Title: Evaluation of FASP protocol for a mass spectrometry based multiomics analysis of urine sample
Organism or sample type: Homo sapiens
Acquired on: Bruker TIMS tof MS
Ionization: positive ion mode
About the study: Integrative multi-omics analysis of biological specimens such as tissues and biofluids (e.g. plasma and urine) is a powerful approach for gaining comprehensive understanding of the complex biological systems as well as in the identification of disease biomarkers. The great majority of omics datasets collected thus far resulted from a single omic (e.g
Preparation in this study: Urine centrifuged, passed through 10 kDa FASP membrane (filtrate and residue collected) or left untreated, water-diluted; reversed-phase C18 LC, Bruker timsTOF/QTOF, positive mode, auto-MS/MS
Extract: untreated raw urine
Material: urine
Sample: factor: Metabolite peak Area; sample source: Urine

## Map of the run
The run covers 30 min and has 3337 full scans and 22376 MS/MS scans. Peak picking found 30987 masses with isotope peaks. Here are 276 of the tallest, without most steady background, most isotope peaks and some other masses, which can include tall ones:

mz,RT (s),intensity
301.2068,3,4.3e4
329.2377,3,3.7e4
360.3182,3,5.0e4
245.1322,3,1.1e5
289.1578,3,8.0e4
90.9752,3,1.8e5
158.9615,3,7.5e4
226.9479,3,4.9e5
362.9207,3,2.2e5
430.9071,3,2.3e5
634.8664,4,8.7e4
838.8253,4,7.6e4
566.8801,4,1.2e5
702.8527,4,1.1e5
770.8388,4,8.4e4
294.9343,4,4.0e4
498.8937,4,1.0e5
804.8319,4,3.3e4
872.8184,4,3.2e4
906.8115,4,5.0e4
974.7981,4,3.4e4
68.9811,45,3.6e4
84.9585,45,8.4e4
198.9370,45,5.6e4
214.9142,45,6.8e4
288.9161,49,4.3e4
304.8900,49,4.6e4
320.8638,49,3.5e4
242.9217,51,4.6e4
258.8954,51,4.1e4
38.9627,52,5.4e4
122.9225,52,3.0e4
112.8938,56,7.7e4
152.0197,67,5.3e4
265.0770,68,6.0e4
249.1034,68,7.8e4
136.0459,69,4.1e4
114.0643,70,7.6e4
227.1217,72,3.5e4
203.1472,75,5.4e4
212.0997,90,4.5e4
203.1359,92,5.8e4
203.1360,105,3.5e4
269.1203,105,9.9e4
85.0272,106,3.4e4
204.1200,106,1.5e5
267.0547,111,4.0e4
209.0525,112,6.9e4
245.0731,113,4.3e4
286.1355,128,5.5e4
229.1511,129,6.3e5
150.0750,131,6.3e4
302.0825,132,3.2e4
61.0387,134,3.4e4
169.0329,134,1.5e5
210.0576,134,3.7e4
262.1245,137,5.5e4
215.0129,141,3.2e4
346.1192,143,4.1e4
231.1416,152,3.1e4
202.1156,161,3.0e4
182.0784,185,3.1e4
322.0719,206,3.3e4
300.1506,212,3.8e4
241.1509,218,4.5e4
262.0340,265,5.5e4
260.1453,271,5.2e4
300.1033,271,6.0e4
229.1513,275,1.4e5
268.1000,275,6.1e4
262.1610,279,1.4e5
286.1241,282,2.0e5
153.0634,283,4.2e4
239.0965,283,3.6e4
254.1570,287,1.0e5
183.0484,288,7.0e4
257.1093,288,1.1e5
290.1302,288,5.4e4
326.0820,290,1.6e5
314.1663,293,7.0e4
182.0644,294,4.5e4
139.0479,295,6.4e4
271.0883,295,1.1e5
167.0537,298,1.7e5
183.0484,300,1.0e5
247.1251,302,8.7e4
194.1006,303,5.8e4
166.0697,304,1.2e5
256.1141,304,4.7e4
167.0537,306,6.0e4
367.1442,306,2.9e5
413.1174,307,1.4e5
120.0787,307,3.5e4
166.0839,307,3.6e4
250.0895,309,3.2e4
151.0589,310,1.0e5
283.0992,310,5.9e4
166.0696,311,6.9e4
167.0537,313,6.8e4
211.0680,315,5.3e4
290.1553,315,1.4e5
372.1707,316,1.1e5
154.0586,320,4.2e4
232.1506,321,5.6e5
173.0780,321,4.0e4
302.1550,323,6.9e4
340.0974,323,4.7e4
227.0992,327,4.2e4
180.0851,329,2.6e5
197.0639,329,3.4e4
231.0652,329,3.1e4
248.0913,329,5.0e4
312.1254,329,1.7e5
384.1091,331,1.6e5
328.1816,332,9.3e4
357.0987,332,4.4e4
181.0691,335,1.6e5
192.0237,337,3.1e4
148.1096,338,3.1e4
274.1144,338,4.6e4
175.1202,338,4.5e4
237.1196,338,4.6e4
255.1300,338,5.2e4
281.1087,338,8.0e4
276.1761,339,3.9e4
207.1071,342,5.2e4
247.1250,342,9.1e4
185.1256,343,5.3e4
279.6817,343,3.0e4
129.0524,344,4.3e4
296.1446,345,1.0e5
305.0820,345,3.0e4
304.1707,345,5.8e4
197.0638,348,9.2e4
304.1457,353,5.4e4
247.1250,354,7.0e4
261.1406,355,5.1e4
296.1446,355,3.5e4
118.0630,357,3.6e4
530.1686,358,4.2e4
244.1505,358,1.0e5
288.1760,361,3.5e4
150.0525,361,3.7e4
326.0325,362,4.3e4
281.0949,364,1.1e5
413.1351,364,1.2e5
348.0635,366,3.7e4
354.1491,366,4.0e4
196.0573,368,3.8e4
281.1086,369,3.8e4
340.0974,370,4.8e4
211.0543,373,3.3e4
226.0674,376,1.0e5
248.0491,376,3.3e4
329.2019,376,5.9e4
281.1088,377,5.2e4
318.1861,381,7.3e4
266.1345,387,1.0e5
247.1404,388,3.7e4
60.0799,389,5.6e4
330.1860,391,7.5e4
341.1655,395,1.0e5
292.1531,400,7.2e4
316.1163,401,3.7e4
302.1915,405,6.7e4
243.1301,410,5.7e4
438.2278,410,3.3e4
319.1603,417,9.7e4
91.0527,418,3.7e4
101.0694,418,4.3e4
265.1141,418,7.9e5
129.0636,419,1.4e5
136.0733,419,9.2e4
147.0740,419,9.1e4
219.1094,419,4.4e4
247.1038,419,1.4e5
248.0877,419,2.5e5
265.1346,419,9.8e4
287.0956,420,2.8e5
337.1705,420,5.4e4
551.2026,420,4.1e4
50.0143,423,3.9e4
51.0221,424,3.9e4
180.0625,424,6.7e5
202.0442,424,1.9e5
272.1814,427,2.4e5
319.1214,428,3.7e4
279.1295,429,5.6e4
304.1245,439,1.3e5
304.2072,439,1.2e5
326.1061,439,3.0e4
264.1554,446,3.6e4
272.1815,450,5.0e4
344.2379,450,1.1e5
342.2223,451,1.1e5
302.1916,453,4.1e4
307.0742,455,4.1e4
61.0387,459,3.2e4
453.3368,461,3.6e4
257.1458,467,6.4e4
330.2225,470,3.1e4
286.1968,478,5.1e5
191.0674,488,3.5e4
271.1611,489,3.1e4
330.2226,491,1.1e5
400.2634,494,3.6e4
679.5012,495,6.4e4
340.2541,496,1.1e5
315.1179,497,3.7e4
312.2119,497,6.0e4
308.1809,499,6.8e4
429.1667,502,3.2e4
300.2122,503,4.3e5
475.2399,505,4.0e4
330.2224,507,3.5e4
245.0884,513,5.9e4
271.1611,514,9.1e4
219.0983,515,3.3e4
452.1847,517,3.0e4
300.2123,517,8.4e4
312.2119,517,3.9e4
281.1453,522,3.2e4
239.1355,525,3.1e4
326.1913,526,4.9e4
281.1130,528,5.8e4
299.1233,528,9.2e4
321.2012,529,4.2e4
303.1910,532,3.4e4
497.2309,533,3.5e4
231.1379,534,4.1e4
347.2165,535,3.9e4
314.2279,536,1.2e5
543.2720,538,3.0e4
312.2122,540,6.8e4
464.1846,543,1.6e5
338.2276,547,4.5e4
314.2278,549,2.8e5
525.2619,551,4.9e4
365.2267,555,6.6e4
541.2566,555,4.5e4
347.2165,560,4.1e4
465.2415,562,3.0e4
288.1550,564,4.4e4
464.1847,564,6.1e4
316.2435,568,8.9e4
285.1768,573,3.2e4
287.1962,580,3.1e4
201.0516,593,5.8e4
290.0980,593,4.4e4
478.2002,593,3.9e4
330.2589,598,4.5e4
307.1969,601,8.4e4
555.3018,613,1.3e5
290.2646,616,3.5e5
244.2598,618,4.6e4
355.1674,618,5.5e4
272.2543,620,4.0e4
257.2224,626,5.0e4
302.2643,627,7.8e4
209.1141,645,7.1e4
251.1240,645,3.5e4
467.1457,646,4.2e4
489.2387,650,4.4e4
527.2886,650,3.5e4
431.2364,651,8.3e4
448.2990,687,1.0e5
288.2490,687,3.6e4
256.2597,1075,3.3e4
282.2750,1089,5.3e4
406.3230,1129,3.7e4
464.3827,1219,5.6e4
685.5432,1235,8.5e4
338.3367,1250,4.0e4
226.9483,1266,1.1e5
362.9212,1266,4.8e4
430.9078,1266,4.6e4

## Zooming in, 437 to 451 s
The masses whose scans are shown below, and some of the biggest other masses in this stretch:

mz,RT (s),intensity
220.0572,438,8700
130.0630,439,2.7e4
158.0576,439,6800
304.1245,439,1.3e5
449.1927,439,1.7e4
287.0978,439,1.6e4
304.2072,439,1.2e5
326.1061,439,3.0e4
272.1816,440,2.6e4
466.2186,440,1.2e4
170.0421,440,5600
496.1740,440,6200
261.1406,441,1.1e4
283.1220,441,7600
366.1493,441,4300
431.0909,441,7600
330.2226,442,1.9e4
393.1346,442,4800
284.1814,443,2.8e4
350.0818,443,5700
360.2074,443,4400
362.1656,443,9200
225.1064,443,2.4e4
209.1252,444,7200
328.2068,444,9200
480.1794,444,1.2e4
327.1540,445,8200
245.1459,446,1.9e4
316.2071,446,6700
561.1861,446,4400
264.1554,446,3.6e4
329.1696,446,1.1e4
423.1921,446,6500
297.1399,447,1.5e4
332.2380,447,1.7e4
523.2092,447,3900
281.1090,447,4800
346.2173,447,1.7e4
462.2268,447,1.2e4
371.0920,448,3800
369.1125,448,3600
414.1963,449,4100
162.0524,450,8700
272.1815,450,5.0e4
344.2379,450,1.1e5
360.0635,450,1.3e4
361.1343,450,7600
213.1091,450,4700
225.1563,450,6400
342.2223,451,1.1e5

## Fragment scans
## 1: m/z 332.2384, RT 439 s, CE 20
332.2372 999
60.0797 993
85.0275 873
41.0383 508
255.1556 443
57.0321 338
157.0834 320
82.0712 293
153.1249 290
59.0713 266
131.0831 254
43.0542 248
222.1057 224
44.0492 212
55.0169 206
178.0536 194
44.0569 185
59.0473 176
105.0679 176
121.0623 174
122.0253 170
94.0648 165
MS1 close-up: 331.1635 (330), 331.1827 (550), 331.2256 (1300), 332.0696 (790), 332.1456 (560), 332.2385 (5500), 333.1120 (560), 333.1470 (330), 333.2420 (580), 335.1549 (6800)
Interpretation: Probably CAR 10:0;O, C17H33NO5, as [M+H]+. A better scan would help confirm this.
Peak formulas, by exact mass: 41.0383 C3H5+; 43.0542 C3H7+; 44.0492 C2H6N+; 55.0169 C3H3O+; 57.0321 C3H5O+; 59.0473 C3H7O+; 60.0797 C3H10N+; 85.0275 C4H5O2+; 94.0648 C6H8N+; 105.0679 C8H9+; 121.0623 C8H9O+; 131.0831 C10H11+; 153.1249 C10H17O+ loss of C7H17NO4; 157.0834 C8H13O3+ loss of C9H21NO2; 255.1556 C14H23O4+

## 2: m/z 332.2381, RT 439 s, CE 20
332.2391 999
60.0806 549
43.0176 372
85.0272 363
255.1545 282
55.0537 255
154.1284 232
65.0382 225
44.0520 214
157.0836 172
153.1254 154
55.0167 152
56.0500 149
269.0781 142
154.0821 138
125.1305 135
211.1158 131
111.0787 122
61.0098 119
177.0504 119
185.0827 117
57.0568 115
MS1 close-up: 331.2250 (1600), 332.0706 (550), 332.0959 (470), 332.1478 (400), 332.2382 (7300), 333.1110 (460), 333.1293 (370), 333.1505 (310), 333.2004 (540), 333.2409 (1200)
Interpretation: Tentative composition C17H34NO5+. A better scan would help confirm this.
Peak formulas, by exact mass: 43.0176 C2H3O+; 55.0167 C3H3O+; 55.0537 C4H7+; 56.0500 C3H6N+; 60.0806 C3H10N+; 65.0382 C5H5+; 85.0272 C4H5O2+; 111.0787 C7H11O+; 125.1305 C9H17+; 153.1254 C10H17O+ loss of C7H17NO4; 157.0836 C8H13O3+ loss of C9H21NO2; 332.2391 C17H34NO5+ (precursor)

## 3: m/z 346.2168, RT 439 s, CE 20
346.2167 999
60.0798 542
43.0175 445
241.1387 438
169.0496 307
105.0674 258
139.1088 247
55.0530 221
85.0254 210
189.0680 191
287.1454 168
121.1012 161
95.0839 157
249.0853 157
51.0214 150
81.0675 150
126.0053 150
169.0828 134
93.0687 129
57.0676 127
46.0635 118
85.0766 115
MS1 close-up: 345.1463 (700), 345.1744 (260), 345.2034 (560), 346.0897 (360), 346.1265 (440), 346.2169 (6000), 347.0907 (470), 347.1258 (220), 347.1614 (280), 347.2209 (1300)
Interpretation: A weak lead: CAR 10:1;O2, C17H31NO6, [M+H]+. A better scan would help confirm this.
Peak formulas, by exact mass: 43.0175 C2H3O+; 46.0635 C2H8N+; 51.0214 C4H3+; 55.0530 C4H7+; 60.0798 C3H10N+; 93.0687 C7H9+; 95.0839 C7H11+; 105.0674 C8H9+; 121.1012 C9H13+; 169.0496 C8H9O4+; 287.1454 C14H23O6+ loss of C3H9N; 346.2167 C17H32NO6+ (precursor)

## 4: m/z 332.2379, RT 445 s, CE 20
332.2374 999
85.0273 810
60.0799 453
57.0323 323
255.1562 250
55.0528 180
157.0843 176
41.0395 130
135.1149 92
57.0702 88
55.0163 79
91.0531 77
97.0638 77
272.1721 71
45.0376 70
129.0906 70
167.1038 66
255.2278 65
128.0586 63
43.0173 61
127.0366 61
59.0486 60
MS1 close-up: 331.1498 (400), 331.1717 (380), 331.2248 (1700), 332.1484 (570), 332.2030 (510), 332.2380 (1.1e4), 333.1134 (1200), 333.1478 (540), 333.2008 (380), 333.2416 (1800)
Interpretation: Tentative composition C17H34NO5+. A better scan would help confirm this.
Peak formulas, by exact mass: 41.0395 C3H5+; 43.0173 C2H3O+; 55.0163 C3H3O+; 55.0528 C4H7+; 57.0323 C3H5O+; 57.0702 C4H9+; 59.0486 C3H7O+; 60.0799 C3H10N+; 85.0273 C4H5O2+; 91.0531 C7H7+; 97.0638 C6H9O+; 127.0366 C6H7O3+; 129.0906 C7H13O2+; 135.1149 C10H15+; 157.0843 C8H13O3+ loss of C9H21NO2; 255.1562 C14H23O4+; 255.2278 C16H31O2+ loss of CH3NO3

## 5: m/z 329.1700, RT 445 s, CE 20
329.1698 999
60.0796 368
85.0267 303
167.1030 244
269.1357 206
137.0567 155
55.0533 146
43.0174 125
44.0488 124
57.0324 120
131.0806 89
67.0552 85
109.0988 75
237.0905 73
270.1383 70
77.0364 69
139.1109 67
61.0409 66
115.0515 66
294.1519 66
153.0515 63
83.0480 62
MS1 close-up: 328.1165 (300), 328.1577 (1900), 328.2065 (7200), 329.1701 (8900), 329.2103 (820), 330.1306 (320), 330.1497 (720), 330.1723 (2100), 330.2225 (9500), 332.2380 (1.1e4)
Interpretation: Tentative composition C20H25O4+. A better scan would help confirm this.

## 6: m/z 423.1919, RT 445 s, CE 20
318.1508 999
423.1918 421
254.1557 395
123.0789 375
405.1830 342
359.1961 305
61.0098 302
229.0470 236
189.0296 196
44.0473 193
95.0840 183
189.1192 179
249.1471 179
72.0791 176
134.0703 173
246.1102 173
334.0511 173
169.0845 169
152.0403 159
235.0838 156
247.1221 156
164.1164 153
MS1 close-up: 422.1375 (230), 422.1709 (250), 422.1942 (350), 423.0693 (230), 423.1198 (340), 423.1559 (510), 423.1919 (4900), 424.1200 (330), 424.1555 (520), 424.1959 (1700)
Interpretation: Losses from the precursor: H2O to 405.1830. Fragments with one fitting formula: 72.0791 C4H10N+. Formula candidates: C21H31N2O5S+ 0.22. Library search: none.

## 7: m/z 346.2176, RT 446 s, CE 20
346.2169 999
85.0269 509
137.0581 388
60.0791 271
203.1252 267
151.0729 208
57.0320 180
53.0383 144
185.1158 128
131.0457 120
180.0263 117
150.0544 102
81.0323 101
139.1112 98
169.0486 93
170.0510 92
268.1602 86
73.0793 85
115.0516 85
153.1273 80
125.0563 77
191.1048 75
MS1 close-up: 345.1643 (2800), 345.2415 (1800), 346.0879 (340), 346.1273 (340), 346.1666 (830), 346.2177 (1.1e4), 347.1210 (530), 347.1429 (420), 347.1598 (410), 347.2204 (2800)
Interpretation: A weak lead: CAR 10:1;O2, C17H31NO6, [M+H]+. A better scan would help confirm this.
Peak formulas, by exact mass: 53.0383 C4H5+; 57.0320 C3H5O+; 60.0791 C3H10N+; 81.0323 C5H5O+; 85.0269 C4H5O2+; 137.0581 C8H9O2+; 139.1112 C9H15O+; 150.0544 C8H8NO2+; 151.0729 C9H11O2+; 153.1273 C10H17O+ loss of C7H15NO5; 169.0486 C8H9O4+; 185.1158 C10H17O3+ loss of C7H15NO3; 203.1252 C10H19O4+ loss of C7H13NO2; 346.2169 C17H32NO6+ (precursor)

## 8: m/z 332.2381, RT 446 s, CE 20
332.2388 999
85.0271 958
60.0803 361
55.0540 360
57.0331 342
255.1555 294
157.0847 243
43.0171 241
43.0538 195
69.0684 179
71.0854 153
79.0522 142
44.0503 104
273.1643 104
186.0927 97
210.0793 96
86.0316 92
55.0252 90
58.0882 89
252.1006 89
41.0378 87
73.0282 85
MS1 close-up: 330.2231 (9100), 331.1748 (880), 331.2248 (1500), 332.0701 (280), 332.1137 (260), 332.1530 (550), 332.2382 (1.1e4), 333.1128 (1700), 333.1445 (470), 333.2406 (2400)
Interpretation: Tentative composition C17H34NO5+. A better scan would help confirm this.
Peak formulas, by exact mass: 41.0378 C3H5+; 43.0171 C2H3O+; 43.0538 C3H7+; 44.0503 C2H6N+; 55.0540 C4H7+; 57.0331 C3H5O+; 60.0803 C3H10N+; 69.0684 C5H9+; 71.0854 C5H11+; 73.0282 C3H5O2+; 79.0522 C6H7+; 85.0271 C4H5O2+; 157.0847 C8H13O3+ loss of C9H21NO2; 255.1555 C14H23O4+; 332.2388 C17H34NO5+ (precursor)

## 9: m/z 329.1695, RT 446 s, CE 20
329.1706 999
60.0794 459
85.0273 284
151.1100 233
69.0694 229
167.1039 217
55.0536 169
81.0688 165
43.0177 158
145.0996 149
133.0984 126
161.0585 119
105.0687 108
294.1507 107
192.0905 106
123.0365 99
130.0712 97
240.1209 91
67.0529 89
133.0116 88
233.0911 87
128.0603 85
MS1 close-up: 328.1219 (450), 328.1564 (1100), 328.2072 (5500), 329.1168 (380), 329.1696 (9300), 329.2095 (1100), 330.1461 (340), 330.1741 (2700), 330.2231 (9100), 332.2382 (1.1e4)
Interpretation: Composition C20H25O4+; not identified further. A better scan would help confirm this.
Candidates for C20H24O4 [M+H]+, with the chance of each: 0.13 Crocetin, CC(C=CC=C(C)C(=O)O)=CC=CC=C(C)C=CC=C(C)C(=O)O; 0.87 other
Peak formulas, by exact mass: 43.0177 C2H3O+; 55.0536 C4H7+; 67.0529 C5H7+; 69.0694 C5H9+; 81.0688 C6H9+; 85.0273 C4H5O2+; 105.0687 C8H9+; 145.0996 C11H13+ loss of C9H12O4; 151.1100 C10H15O+ loss of C10H10O3; 161.0585 C10H9O2+ loss of C10H16O2; 167.1039 C10H15O2+ loss of C10H10O2; 329.1706 C20H25O4+ (precursor)

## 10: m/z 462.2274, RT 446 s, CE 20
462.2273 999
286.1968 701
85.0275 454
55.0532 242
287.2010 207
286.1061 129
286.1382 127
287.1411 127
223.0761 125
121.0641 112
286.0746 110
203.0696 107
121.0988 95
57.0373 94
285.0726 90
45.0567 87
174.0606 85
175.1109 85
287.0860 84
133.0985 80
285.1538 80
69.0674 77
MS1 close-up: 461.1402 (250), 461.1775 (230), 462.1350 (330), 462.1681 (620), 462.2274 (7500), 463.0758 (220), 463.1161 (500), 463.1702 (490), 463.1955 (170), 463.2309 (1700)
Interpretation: Tentative composition C21H36NO10+. A better scan would help confirm this.
Peak formulas, by exact mass: 55.0532 C4H7+; 85.0275 C4H5O2+; 121.0641 C8H9O+; 121.0988 C9H13+; 175.1109 C12H15O+; 203.0696 C12H11O3+; 223.0761 C15H11O2+; 285.1538 C11H25O8+ loss of C10H11NO2; 286.0746 C8H16NO10+ loss of C13H20; 286.1968 C15H28NO4+ loss of C6H8O6; 462.2273 C21H36NO10+ (precursor)

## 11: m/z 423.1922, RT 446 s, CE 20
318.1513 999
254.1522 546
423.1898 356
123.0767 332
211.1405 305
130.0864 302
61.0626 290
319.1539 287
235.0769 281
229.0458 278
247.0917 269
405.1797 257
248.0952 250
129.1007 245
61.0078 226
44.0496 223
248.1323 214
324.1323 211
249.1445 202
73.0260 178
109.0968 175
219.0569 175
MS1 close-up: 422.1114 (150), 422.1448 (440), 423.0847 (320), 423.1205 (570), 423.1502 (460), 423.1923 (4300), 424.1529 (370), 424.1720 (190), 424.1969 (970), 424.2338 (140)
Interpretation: Losses from the precursor: H2O to 405.1797. Fragments with one fitting formula: 61.0626 C3H9O+, 44.0496 C2H6N+. Formula: undetermined. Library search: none.

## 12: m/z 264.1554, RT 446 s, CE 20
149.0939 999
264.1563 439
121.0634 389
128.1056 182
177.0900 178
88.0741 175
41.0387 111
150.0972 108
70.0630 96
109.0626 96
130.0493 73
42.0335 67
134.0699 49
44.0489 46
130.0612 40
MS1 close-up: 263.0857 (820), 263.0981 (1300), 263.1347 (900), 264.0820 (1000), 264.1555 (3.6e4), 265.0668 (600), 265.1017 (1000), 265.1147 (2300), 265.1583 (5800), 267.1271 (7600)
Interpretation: Likely formula C15H21NO3 ([M+H]+, ion C15H22NO3+). Class: Organooxygen compounds.
Candidates for C15H21NO3 [M+H]+, with the chance of each: 0.40 1-(4-methoxyphenyl)-2-methyl-2-morpholin-4-ylpropan-1-one, COc1ccc(C(=O)C(C)(C)N2CCOCC2)cc1; 0.03 1-(3-methoxyphenyl)-2-methyl-2-morpholin-4-ylpropan-1-one, COc1cccc(C(=O)C(C)(C)N2CCOCC2)c1; 0.57 other
Peak formulas, by exact mass: 41.0387 C3H5+; 42.0335 C2H4N+; 44.0489 C2H6N+; 70.0630 C4H8N+ loss of C11H14O3; 88.0741 C4H10NO+ loss of C11H12O2; 109.0626 C7H9O+ loss of C8H13NO2; 121.0634 C8H9O+ loss of C7H13NO2; 128.1056 C7H14NO+ loss of C8H8O2; 130.0493 C5H8NO3+ loss of C10H14; 149.0939 C10H13O+ loss of C5H9NO2; 177.0900 C11H13O2+ loss of C4H9NO; 264.1563 C15H22NO3+ (precursor)

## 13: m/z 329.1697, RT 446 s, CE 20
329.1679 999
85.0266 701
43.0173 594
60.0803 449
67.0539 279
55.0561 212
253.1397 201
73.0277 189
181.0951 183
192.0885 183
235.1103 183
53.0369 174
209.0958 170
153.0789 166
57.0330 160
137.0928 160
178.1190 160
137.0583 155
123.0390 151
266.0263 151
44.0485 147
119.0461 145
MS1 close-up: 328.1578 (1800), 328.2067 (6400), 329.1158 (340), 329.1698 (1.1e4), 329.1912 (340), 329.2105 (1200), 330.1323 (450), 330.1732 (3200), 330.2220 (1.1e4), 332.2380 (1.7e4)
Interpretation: Fragments with one fitting formula: 73.0277 C3H5O2+, 60.0803 C3H10N+, 57.0330 C3H5O+, 44.0485 C2H6N+, 43.0173 C2H3O+. Formula candidates: C15H25N2O6+ 0.11. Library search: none.

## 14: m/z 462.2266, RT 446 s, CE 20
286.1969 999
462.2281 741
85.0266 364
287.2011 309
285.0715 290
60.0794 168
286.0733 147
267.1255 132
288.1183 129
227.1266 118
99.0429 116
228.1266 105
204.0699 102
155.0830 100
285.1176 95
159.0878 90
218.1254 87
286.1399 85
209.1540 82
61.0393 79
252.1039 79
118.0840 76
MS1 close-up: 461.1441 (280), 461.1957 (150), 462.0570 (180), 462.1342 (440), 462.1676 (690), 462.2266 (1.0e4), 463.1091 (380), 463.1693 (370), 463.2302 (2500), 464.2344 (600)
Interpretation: Tentative composition C21H36NO10+. A better scan would help confirm this.
Peak formulas, by exact mass: 60.0794 C3H10N+; 85.0266 C4H5O2+; 99.0429 C5H7O2+; 118.0840 C5H12NO2+; 155.0830 C12H11+; 209.1540 C13H21O2+; 227.1266 C12H19O4+; 252.1039 C9H18NO7+; 285.1176 C10H21O9+ loss of C11H15NO; 286.0733 C8H16NO10+ loss of C13H20; 286.1969 C15H28NO4+ loss of C6H8O6; 462.2281 C21H36NO10+ (precursor)

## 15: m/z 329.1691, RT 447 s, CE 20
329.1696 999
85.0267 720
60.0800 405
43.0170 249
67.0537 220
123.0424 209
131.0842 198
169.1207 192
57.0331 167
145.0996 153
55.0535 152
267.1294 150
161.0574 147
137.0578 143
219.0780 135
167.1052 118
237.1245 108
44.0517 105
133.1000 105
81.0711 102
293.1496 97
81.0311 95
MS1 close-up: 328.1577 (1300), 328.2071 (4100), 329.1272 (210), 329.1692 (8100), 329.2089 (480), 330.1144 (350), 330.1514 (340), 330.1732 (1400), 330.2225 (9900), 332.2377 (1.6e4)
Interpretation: Composition C20H25O4+; not identified further. A better scan would help confirm this.
Candidates for C20H24O4 [M+H]+, with the chance of each: 0.12 Crocetin, CC(C=CC=C(C)C(=O)O)=CC=CC=C(C)C=CC=C(C)C(=O)O; 0.88 other
Peak formulas, by exact mass: 43.0170 C2H3O+; 55.0535 C4H7+; 57.0331 C3H5O+; 67.0537 C5H7+; 81.0711 C6H9+; 85.0267 C4H5O2+; 123.0424 C7H7O2+; 131.0842 C10H11+ loss of C10H14O4; 133.1000 C10H13+ loss of C10H12O4; 137.0578 C8H9O2+ loss of C12H16O2; 145.0996 C11H13+ loss of C9H12O4; 161.0574 C10H9O2+ loss of C10H16O2; 167.1052 C10H15O2+ loss of C10H10O2; 169.1207 C10H17O2+ loss of C10H8O2; 237.1245 C17H17O+ loss of C3H8O3; 293.1496 C20H21O2+ loss of 2 H2O; 329.1696 C20H25O4+ (precursor)

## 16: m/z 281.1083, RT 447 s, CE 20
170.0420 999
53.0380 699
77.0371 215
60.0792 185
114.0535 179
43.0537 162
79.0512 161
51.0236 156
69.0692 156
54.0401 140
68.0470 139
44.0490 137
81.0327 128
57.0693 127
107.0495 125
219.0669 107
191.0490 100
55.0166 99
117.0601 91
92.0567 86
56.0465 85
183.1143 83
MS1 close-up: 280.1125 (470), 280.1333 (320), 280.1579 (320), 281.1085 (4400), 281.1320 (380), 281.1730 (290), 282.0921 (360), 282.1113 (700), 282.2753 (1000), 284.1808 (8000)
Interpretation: Fragments with one fitting formula: 69.0692 C5H9+, 60.0792 C3H10N+, 57.0693 C4H9+, 55.0166 C3H3O+, 51.0236 C4H3+, 44.0490 C2H6N+, 43.0537 C3H7+. Formula: undetermined. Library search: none.

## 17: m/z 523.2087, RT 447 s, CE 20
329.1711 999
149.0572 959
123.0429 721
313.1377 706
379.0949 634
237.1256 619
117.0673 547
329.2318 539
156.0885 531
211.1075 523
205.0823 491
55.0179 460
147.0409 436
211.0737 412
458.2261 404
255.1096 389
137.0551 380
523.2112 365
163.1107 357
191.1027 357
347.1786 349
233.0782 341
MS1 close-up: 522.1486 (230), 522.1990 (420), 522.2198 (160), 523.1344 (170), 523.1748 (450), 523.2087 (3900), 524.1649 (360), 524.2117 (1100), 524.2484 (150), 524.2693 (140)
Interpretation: Losses from the precursor: C6H8O6 to 347.1786. Fragments with one fitting formula: 55.0179 C3H3O+. Formula candidates: C21H35N2O13+ 0.26. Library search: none.

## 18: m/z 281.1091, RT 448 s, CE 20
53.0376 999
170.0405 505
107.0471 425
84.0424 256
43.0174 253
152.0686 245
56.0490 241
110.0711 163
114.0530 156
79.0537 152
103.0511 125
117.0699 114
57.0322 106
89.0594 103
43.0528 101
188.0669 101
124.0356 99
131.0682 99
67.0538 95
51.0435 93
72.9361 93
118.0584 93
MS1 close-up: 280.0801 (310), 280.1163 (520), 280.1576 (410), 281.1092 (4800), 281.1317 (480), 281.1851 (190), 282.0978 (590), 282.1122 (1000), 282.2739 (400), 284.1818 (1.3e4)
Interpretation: Losses from the precursor: C5H7NO3 to 152.0686. Fragments with one fitting formula: 89.0594 C4H9O2+, 57.0322 C3H5O+, 56.0490 C3H6N+, 43.0528 C3H7+, 43.0174 C2H3O+. Formula: undetermined. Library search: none.

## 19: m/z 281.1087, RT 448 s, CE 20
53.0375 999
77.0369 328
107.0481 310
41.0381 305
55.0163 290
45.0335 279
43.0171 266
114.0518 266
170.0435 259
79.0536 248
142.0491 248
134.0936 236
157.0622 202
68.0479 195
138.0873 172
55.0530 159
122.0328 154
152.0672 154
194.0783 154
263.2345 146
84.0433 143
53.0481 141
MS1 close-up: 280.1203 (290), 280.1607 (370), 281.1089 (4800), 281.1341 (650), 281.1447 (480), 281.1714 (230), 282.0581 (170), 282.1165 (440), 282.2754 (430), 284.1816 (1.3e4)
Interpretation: Losses from the precursor: C5H7NO3 to 152.0672. Fragments with one fitting formula: 55.0530 C4H7+, 55.0163 C3H3O+, 45.0335 C2H5O+, 43.0171 C2H3O+, 41.0381 C3H5+. Formula: undetermined. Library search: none.

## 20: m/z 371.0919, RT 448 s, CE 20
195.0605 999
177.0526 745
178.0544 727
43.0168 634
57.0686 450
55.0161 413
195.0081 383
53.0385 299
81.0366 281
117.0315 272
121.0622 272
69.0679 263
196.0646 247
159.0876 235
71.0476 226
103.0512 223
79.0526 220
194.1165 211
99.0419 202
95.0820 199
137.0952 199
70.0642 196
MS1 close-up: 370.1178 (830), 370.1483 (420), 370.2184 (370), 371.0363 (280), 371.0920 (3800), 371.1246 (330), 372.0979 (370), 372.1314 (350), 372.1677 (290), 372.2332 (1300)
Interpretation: Losses from the precursor: C6H8O6 to 195.0605. Fragments with one fitting formula: 70.0642 C4H8N+, 69.0679 C5H9+, 57.0686 C4H9+, 55.0161 C3H3O+, 43.0168 C2H3O+. Formula: undetermined. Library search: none.

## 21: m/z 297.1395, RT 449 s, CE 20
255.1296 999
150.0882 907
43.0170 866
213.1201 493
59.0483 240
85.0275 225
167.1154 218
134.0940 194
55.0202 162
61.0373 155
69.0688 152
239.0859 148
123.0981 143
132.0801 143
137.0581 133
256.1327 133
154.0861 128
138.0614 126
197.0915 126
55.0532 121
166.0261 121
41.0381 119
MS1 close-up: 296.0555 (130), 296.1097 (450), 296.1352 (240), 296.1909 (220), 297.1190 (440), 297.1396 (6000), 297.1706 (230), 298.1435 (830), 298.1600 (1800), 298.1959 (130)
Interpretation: Likely formula C14H20N2O5 ([M+H]+, ion C14H21N2O5+). A better scan would help confirm this.
Peak formulas, by exact mass: 41.0381 C3H5+; 43.0170 C2H3O+; 55.0532 C4H7+; 59.0483 C3H7O+; 69.0688 C5H9+; 85.0275 C4H5O2+; 132.0801 C9H10N+ loss of C5H11NO5; 134.0940 C9H12N+ loss of C5H9NO5; 137.0581 C8H9O2+ loss of C6H12N2O3; 154.0861 C8H12NO2+ loss of C6H9NO3; 167.1154 C9H15N2O+ loss of C5H6O4; 197.0915 C9H13N2O3+ loss of C5H8O2; 213.1201 C10H17N2O3+ loss of C4H4O2; 255.1296 C12H19N2O4+ loss of C2H2O

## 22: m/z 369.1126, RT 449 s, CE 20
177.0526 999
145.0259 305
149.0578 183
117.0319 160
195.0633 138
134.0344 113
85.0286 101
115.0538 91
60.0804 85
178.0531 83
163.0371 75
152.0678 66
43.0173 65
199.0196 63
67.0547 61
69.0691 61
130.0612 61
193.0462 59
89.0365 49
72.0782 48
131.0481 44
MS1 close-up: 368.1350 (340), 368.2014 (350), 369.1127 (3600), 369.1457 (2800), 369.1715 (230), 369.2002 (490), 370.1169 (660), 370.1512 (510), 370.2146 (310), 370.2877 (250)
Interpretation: [M+H]+ of C17H20O9; best candidate, uncertain: 3-O-Feruloylquinic acid, COc1cc(C=CC(=O)OC2CC(O)(C(=O)O)CC(O)C2O)ccc1O. Class: Cinnamic acids and derivatives. The spectrum may be mixed.
Candidates for C17H20O9 [M+H]+, with the chance of each: 0.54 3-O-Feruloylquinic acid, COc1cc(C=CC(=O)OC2CC(O)(C(=O)O)CC(O)C2O)ccc1O; 0.03 COc1ccc(C=CC(=O)OC2CC(O)(C(=O)O)CC(O)C2O)cc1O; 0.43 other
Peak formulas, by exact mass: 43.0173 C2H3O+; 67.0547 C5H7+; 69.0691 C5H9+; 85.0286 C4H5O2+; 89.0365 C7H5+; 115.0538 C9H7+; 117.0319 C8H5O+; 131.0481 C9H7O+; 145.0259 C9H5O2+; 149.0578 C9H9O2+; 163.0371 C9H7O3+; 177.0526 C10H9O3+ loss of C7H12O6; 195.0633 C10H11O4+ loss of C7H10O5

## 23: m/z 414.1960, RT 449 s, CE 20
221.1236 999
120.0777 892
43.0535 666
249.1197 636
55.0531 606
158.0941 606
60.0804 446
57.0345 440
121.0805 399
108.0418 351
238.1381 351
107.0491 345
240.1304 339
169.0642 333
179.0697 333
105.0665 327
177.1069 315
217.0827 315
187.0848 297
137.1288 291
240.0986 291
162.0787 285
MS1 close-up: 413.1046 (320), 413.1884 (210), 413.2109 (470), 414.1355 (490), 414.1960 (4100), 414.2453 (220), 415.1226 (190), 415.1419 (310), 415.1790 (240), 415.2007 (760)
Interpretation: Fragments with one fitting formula: 60.0804 C3H10N+, 57.0345 C3H5O+, 55.0531 C4H7+, 43.0535 C3H7+. Formula: undetermined. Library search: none.

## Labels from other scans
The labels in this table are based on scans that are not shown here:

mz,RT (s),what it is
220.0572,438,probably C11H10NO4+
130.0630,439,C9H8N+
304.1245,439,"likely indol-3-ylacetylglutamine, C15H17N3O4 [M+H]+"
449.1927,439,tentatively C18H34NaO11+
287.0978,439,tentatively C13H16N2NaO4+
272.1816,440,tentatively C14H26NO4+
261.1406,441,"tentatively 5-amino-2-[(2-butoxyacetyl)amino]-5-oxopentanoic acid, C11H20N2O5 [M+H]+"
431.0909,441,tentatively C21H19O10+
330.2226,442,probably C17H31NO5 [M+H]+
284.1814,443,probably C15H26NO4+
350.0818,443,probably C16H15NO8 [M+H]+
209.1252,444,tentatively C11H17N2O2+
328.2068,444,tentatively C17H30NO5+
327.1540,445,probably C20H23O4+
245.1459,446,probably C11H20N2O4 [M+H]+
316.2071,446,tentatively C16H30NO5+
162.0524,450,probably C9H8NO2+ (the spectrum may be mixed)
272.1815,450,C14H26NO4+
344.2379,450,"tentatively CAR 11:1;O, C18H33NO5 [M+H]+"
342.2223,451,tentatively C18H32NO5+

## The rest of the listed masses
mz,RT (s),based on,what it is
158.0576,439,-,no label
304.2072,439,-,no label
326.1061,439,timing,probably [M+Na]+ of the molecule that gives 304.1245 (likely indol-3-ylacetylglutamine)
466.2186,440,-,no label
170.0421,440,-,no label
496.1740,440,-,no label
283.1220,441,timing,probably [M+Na]+ of the molecule that gives 261.1406 (C11H20N2O5)
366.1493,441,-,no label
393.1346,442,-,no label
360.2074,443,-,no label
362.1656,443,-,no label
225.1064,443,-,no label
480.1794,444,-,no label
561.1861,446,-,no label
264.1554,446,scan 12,probably C15H21NO3 [M+H]+
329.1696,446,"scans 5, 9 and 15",tentatively C20H25O4+
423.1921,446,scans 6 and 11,no label
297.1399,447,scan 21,probably C14H20N2O5 [M+H]+
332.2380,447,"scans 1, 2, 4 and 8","likely CAR 10:0;O, C17H33NO5 [M+H]+"
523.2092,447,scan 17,no label
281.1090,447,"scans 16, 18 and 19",no label
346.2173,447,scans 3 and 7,"tentatively CAR 10:1;O2, C17H31NO6 [M+H]+"
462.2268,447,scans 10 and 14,tentatively C21H36NO10+
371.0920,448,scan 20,no label
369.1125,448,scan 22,"tentatively 3-O-Feruloylquinic acid, C17H20O9 [M+H]+ (the spectrum may be mixed)"
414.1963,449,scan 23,no label
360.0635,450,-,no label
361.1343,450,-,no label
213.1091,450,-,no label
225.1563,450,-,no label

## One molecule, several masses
- At 439 s, 2 masses probably come from one molecule, likely indol-3-ylacetylglutamine (C15H17N3O4): 304.1245 [M+H]+ and 326.1061 [M+Na]+.
- At 441 s, 2 masses probably come from one molecule, tentatively 5-amino-2-[(2-butoxyacetyl)amino]-5-oxopentanoic acid (C11H20N2O5): 261.1406 [M+H]+ and 283.1220 [M+Na]+.